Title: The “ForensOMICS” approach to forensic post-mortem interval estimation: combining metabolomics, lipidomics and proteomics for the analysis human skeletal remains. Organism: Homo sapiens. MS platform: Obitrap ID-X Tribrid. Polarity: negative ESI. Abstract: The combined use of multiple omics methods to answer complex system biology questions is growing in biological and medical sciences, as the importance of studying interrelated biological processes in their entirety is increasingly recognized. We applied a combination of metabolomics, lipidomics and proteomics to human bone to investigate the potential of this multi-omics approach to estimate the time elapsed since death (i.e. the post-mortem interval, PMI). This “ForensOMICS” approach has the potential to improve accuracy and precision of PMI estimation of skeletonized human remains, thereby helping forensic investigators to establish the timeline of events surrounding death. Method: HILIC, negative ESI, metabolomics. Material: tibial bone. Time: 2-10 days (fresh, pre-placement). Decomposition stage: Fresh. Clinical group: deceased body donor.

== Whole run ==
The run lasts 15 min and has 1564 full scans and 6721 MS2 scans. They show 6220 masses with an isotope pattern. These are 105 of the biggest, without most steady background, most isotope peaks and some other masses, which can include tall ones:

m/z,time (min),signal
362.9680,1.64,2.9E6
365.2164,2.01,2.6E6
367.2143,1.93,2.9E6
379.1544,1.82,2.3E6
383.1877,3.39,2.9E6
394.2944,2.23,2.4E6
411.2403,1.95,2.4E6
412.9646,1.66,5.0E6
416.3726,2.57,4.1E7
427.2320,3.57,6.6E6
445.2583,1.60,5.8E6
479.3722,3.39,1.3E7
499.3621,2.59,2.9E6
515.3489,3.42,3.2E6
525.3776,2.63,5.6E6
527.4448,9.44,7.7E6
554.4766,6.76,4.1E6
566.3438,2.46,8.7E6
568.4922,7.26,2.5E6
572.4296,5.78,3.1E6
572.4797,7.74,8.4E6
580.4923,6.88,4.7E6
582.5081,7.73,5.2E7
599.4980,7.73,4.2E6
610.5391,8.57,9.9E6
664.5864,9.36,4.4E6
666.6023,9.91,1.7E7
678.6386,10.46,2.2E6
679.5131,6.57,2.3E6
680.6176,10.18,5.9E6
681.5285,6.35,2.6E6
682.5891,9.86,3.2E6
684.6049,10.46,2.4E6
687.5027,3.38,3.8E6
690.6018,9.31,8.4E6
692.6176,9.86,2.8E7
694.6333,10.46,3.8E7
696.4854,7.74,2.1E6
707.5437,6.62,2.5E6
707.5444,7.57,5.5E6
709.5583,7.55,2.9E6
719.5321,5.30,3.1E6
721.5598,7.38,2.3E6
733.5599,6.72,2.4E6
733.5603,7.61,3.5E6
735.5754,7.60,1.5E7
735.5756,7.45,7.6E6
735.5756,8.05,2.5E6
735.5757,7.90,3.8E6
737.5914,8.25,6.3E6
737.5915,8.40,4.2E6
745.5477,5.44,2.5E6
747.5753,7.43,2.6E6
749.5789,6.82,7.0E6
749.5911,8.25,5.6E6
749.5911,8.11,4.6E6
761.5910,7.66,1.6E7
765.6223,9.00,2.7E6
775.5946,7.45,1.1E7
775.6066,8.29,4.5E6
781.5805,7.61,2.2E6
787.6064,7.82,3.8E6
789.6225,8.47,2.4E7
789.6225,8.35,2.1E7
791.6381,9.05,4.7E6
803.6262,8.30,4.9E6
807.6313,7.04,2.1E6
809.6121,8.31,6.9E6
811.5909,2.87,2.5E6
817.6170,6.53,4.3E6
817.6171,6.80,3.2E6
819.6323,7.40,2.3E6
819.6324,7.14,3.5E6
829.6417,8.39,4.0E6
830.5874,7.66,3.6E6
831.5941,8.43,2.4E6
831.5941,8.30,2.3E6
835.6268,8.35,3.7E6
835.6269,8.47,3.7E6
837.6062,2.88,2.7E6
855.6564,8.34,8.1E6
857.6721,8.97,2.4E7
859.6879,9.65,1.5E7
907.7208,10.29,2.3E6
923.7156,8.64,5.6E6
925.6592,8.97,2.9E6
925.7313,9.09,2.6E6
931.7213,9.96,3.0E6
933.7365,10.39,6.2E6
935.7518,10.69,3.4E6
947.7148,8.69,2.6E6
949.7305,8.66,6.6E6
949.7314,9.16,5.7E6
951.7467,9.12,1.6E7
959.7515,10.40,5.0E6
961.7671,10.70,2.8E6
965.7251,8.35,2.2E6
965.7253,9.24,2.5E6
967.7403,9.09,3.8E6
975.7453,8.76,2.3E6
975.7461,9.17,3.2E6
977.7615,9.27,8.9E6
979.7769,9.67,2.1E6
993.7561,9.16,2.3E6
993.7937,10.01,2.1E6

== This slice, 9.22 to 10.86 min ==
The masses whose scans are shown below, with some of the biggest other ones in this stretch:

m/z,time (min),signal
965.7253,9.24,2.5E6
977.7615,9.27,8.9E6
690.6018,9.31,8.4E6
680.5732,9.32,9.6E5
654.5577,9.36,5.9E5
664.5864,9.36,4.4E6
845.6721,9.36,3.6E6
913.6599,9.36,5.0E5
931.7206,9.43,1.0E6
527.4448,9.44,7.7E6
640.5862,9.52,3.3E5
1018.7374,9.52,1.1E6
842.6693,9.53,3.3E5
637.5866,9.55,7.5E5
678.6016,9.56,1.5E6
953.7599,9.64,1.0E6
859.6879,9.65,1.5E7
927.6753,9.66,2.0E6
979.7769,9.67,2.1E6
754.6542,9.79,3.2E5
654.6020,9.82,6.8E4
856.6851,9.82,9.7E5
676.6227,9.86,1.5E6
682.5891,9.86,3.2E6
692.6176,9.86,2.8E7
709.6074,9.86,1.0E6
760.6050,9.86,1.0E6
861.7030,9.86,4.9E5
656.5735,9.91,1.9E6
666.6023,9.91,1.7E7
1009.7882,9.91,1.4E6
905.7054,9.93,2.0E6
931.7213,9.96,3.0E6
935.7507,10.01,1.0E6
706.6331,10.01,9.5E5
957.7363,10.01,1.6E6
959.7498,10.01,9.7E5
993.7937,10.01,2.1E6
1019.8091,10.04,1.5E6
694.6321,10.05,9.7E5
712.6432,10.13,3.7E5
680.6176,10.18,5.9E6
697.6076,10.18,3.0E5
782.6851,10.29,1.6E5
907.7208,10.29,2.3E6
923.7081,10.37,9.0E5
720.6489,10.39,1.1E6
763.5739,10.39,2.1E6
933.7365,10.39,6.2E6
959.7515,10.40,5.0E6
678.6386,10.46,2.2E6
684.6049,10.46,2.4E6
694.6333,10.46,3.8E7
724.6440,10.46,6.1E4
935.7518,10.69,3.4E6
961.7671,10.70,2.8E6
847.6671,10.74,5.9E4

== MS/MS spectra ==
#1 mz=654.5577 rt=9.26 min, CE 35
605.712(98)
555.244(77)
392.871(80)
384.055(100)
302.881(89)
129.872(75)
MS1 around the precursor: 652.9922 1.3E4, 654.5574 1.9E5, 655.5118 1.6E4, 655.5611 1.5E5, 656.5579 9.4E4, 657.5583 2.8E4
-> Reads as inorganic or metal-containing ion. Confidence 0.65.

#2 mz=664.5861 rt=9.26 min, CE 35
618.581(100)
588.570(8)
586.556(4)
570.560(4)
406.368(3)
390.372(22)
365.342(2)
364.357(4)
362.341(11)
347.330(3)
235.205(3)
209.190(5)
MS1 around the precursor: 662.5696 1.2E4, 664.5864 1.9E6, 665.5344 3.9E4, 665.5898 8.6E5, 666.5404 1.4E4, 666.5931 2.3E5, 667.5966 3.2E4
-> Ion formula C41H78NO5-; adduct and structure open. Confidence 1.00. Likely class: Sphingolipids.
Annotated peaks: 618.581 C40H76NO3-; 588.570 C39H74NO2-; 586.556 C39H72NO2-; 570.560 C39H72NO-; 390.372 C26H48NO-; 362.341 C24H44NO-; 209.190 C14H25O-

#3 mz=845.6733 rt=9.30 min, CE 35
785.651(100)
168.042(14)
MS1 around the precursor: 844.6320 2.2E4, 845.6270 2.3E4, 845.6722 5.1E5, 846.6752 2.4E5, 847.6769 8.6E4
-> C47H94N2O8P-; most likely C46H93N2O6P as [M+HCOO]-. No structure assigned. Confidence 0.91. Likely class: Sphingolipids.
Annotated peaks: 785.651 C45H90N2O6P-; 168.042 C4H11NO4P-

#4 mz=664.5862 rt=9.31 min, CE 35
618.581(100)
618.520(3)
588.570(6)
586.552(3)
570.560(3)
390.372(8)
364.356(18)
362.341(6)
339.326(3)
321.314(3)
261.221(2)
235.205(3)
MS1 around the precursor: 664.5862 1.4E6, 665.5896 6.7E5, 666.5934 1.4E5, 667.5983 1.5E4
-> Ion formula C41H78NO5-; adduct and structure open. Confidence 1.00. Likely class: Fatty Acyls.
Annotated peaks: 618.581 C40H76NO3-; 588.570 C39H74NO2-; 390.372 C26H48NO-; 364.356 C24H46NO-; 362.341 C24H44NO-

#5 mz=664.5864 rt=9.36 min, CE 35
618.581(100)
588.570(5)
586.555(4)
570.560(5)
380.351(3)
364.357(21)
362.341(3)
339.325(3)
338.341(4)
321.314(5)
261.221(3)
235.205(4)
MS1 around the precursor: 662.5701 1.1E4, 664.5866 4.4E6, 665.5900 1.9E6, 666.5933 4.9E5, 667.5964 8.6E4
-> Ion formula C41H78NO5-; adduct and structure open. Confidence 1.00. Likely class: Fatty Acyls.
Annotated peaks: 618.581 C40H76NO3-; 588.570 C39H74NO2-; 570.560 C39H72NO-; 364.357 C24H46NO-; 321.314 C22H41O-; 235.205 C16H27O-

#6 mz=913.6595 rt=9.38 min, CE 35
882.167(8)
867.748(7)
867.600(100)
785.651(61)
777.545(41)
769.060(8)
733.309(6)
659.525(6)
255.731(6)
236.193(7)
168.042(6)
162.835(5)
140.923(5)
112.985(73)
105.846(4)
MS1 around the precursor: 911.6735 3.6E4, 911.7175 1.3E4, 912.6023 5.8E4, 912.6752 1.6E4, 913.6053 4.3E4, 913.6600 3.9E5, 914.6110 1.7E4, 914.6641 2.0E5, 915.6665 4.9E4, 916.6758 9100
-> Comes out with scan 3, and the two masses fit one molecule, C46H93N2O6P, as [M+HCOO]- there and [M+HCOO+HCOONa]- here. That would make the ion C48H95N2NaO10P-.
Annotated peaks: 867.600 C47H89NaO10P-; 112.985 C2H2NaO4-

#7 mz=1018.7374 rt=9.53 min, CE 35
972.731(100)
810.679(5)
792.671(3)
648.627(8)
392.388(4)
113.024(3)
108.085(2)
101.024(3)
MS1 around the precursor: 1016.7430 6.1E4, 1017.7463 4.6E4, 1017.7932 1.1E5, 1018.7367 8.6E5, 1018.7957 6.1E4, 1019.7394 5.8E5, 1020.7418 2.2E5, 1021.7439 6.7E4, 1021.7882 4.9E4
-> Ion formula C55H104NO15-; adduct and structure open. Confidence 0.99. Likely class: Sphingolipids.
Annotated peaks: 972.731 C54H102NO13-; 810.679 C48H92NO8-; 648.627 C42H82NO3-; 392.388 C26H50NO-

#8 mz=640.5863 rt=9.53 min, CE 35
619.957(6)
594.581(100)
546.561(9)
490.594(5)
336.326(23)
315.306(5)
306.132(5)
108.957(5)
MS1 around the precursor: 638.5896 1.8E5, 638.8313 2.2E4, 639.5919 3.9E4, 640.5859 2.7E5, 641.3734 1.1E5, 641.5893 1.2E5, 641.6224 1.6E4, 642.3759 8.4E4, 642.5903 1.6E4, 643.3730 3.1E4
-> Ion formula C39H78NO5-; adduct and structure open. Confidence 1.00. Likely class: Sphingolipids.
Annotated peaks: 594.581 C38H76NO3-; 546.561 C37H72NO-; 336.326 C22H42NO-; 315.306 C23H39-

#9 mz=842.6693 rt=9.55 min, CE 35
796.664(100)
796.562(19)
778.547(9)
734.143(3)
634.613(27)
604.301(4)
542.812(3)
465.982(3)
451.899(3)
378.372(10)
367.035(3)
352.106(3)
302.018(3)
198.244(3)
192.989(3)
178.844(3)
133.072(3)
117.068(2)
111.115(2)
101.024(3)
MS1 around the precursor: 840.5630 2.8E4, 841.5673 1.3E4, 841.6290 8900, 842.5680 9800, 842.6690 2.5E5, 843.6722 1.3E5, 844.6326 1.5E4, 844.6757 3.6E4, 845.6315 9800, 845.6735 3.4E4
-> Ion formula C48H92NO10-; adduct and structure open. Confidence 0.99.
Annotated peaks: 796.664 C47H90NO8-; 634.613 C41H80NO3-; 378.372 C25H48NO-

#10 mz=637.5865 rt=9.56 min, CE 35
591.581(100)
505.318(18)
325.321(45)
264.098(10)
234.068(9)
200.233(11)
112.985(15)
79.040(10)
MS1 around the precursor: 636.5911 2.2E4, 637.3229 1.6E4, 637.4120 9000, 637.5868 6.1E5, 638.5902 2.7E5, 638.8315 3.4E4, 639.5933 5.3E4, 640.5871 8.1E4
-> Ion formula C39H77N2O4-; adduct and structure open. Confidence 1.00.
Annotated peaks: 591.581 C38H75N2O2-; 325.321 C20H41N2O-; 79.040 C2H7O3-

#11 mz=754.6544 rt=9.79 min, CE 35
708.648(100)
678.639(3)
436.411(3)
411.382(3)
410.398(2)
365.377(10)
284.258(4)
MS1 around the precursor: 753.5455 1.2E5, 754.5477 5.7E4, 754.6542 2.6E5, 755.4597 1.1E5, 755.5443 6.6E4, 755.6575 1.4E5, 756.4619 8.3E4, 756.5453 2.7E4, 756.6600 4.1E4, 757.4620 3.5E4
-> C44H87NO5, [M+HCOO]-: Cer 44:1;O4 or an isomer (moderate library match). Compound class: ceramide.
Annotated peaks: 708.648 C44H86NO5-; 436.411 C28H54NO2-; 410.398 C26H52NO2-; 284.258 C17H34NO2-

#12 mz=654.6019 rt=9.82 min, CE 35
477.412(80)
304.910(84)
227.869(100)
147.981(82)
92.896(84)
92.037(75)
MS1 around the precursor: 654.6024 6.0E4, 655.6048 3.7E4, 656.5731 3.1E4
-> Reads as inorganic or metal-containing ion. Confidence 0.65.

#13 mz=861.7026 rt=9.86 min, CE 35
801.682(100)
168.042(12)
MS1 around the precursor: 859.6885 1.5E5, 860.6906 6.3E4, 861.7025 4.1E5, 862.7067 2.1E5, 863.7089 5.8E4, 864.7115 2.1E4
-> [M+HCOO]- of SM 42:0;O2, C47H97N2O6P. Confidence 0.99.
Annotated peaks: 801.682 C46H94N2O6P-; 168.042 C4H11NO4P-

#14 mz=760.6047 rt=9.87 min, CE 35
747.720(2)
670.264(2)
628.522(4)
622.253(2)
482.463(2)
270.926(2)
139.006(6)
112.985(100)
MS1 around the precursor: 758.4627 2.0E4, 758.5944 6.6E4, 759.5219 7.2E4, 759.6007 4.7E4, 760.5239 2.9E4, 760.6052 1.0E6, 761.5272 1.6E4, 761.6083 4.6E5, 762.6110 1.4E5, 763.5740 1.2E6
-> Ion formula C44H83NNaO7-; adduct and structure open. This ion alone may not settle the call. Confidence 0.98.
Annotated peaks: 628.522 C38H71NNaO4-; 112.985 C2H2NaO4-

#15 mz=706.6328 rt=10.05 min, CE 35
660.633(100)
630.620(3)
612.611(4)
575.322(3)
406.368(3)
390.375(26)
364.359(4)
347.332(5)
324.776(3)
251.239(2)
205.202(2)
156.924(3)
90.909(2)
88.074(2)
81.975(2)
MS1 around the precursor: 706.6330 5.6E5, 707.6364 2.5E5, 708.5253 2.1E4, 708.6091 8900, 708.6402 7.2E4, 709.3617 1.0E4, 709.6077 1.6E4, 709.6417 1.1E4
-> Ion formula C44H84NO5-; adduct and structure open. Confidence 0.98. Likely class: Sphingolipids.
Annotated peaks: 660.633 C43H82NO3-; 390.375 C26H48NO-; 364.359 C24H46NO-; 347.332 C24H43O-

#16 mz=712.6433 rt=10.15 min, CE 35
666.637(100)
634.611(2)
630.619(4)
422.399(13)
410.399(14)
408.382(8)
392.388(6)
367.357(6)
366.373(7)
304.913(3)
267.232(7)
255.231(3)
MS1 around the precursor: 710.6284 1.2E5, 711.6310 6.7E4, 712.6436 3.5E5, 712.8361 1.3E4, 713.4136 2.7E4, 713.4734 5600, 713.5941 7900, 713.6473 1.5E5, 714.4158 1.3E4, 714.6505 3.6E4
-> Ion formula C43H86NO6-; adduct and structure open. Confidence 1.00. Likely class: Sphingolipids.
Annotated peaks: 666.637 C42H84NO4-; 422.399 C27H52NO2-; 410.399 C26H52NO2-; 408.382 C26H50NO2-; 392.388 C26H50NO-; 367.357 C24H47O2-; 366.373 C24H48NO-; 267.232 C17H31O2-

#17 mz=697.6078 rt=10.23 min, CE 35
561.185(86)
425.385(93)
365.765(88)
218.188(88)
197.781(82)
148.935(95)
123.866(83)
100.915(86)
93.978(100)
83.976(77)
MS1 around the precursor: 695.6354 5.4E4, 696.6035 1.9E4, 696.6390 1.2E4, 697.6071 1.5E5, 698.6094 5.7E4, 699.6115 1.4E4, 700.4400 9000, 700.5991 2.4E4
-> Reads as inorganic or metal-containing ion. Confidence 0.65.

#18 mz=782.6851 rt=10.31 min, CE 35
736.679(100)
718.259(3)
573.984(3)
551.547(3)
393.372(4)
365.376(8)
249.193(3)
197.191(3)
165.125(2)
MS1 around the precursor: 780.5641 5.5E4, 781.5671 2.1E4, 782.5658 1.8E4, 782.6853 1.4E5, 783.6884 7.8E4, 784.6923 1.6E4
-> Ion formula C47H92NO7-; adduct and structure open. Confidence 0.94.
Annotated peaks: 736.679 C46H90NO5-; 365.376 C25H49O-

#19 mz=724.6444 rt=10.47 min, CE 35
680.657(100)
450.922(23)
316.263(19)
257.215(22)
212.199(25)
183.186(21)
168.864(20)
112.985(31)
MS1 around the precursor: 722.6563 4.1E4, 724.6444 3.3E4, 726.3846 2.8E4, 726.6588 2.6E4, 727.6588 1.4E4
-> Ion formula C44H86NO6-; adduct and structure open. Confidence 0.97. Likely class: Sphingolipids. A better scan would help confirm this.
Annotated peaks: 680.657 C43H86NO4-; 316.263 C21H34NO-; 212.199 C13H26NO-

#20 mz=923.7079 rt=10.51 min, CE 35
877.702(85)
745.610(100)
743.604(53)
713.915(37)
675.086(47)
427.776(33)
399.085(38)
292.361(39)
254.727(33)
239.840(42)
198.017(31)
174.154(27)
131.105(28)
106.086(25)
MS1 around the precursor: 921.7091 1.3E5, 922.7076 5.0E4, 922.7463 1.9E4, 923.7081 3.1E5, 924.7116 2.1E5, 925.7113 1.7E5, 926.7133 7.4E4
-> Precursor loses CH2O2 to 877.702.

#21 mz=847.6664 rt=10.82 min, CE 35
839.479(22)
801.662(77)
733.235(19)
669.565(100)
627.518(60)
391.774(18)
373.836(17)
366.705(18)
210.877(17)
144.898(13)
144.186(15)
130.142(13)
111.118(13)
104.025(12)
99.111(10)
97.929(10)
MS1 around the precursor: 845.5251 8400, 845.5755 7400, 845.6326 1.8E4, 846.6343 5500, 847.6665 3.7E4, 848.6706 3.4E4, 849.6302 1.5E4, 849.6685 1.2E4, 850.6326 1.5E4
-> Precursor loses CH2O2 to 801.662.

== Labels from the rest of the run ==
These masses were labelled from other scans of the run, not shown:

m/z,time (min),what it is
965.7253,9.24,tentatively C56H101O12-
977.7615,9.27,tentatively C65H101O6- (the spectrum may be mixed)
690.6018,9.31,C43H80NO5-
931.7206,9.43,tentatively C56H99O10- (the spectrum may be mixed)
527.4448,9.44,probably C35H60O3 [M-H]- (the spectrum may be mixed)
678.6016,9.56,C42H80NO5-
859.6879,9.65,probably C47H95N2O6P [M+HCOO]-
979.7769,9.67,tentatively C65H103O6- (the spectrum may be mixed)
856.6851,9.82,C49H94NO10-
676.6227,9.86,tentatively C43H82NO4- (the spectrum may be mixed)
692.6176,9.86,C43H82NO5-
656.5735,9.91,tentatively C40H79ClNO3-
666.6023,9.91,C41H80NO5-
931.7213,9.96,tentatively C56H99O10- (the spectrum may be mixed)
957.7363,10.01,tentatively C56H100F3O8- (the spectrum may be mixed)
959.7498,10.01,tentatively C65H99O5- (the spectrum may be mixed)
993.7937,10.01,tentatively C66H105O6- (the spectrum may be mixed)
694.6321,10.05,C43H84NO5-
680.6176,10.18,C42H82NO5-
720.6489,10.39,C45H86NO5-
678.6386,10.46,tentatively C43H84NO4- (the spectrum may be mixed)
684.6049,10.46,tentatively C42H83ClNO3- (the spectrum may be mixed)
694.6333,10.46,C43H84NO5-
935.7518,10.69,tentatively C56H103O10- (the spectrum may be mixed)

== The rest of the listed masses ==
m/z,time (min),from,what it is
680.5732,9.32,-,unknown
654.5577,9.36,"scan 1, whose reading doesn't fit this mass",unknown
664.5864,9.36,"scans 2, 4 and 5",C41H78NO5-
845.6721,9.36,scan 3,probably C46H93N2O6P [M+HCOO]-
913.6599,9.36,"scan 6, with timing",probably [M+HCOO+HCOONa]- of the molecule that gives 845.6721 (C46H93N2O6P)
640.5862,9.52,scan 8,C39H78NO5-
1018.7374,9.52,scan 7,C55H104NO15-
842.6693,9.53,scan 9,C48H92NO10-
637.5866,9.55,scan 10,C39H77N2O4-
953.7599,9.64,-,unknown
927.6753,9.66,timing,probably [M+HCOO+HCOONa]- of the molecule that gives 859.6879 (C47H95N2O6P)
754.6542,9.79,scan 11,"tentatively Cer 44:1;O4 or an isomer, C44H87NO5 [M+HCOO]-"
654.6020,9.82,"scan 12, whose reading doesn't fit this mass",unknown
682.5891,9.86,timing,probably [M+Cl]- of the molecule that gives 692.6176 (C42H81NO3)
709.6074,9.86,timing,probably [M+NO3]- of the molecule that gives 692.6176 (C42H81NO3)
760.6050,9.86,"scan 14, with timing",probably [M+HCOO+HCOONa]- of the molecule that gives 692.6176 (C42H81NO3)
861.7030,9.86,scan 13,"SM 42:0;O2, C47H97N2O6P [M+HCOO]-"
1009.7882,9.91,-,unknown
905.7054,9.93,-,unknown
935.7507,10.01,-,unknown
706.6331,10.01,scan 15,C44H84NO5-
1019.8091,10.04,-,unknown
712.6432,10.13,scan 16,C43H86NO6-
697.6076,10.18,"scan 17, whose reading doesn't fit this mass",unknown
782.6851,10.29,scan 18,C47H92NO7-
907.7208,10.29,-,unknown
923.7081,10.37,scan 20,unknown
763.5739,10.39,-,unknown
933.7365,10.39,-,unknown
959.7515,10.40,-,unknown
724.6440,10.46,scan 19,probably C44H86NO6-
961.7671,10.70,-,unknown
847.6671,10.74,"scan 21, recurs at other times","unknown (perhaps background, or a peak's tail)"

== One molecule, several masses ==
- At 9.36 min, 2 masses probably come from one molecule, C46H93N2O6P: 845.6721 [M+HCOO]- and 913.6599 [M+HCOO+HCOONa]-.
- At 9.65 min, 2 masses probably come from one molecule, C47H95N2O6P: 859.6879 [M+HCOO]- and 927.6753 [M+HCOO+HCOONa]-.
- At 9.86 min, 4 masses probably come from one molecule, C42H81NO3: 692.6176 [M+HCOO]-, 682.5891 [M+Cl]-, 709.6074 [M+NO3]- and 760.6050 [M+HCOO+HCOONa]-.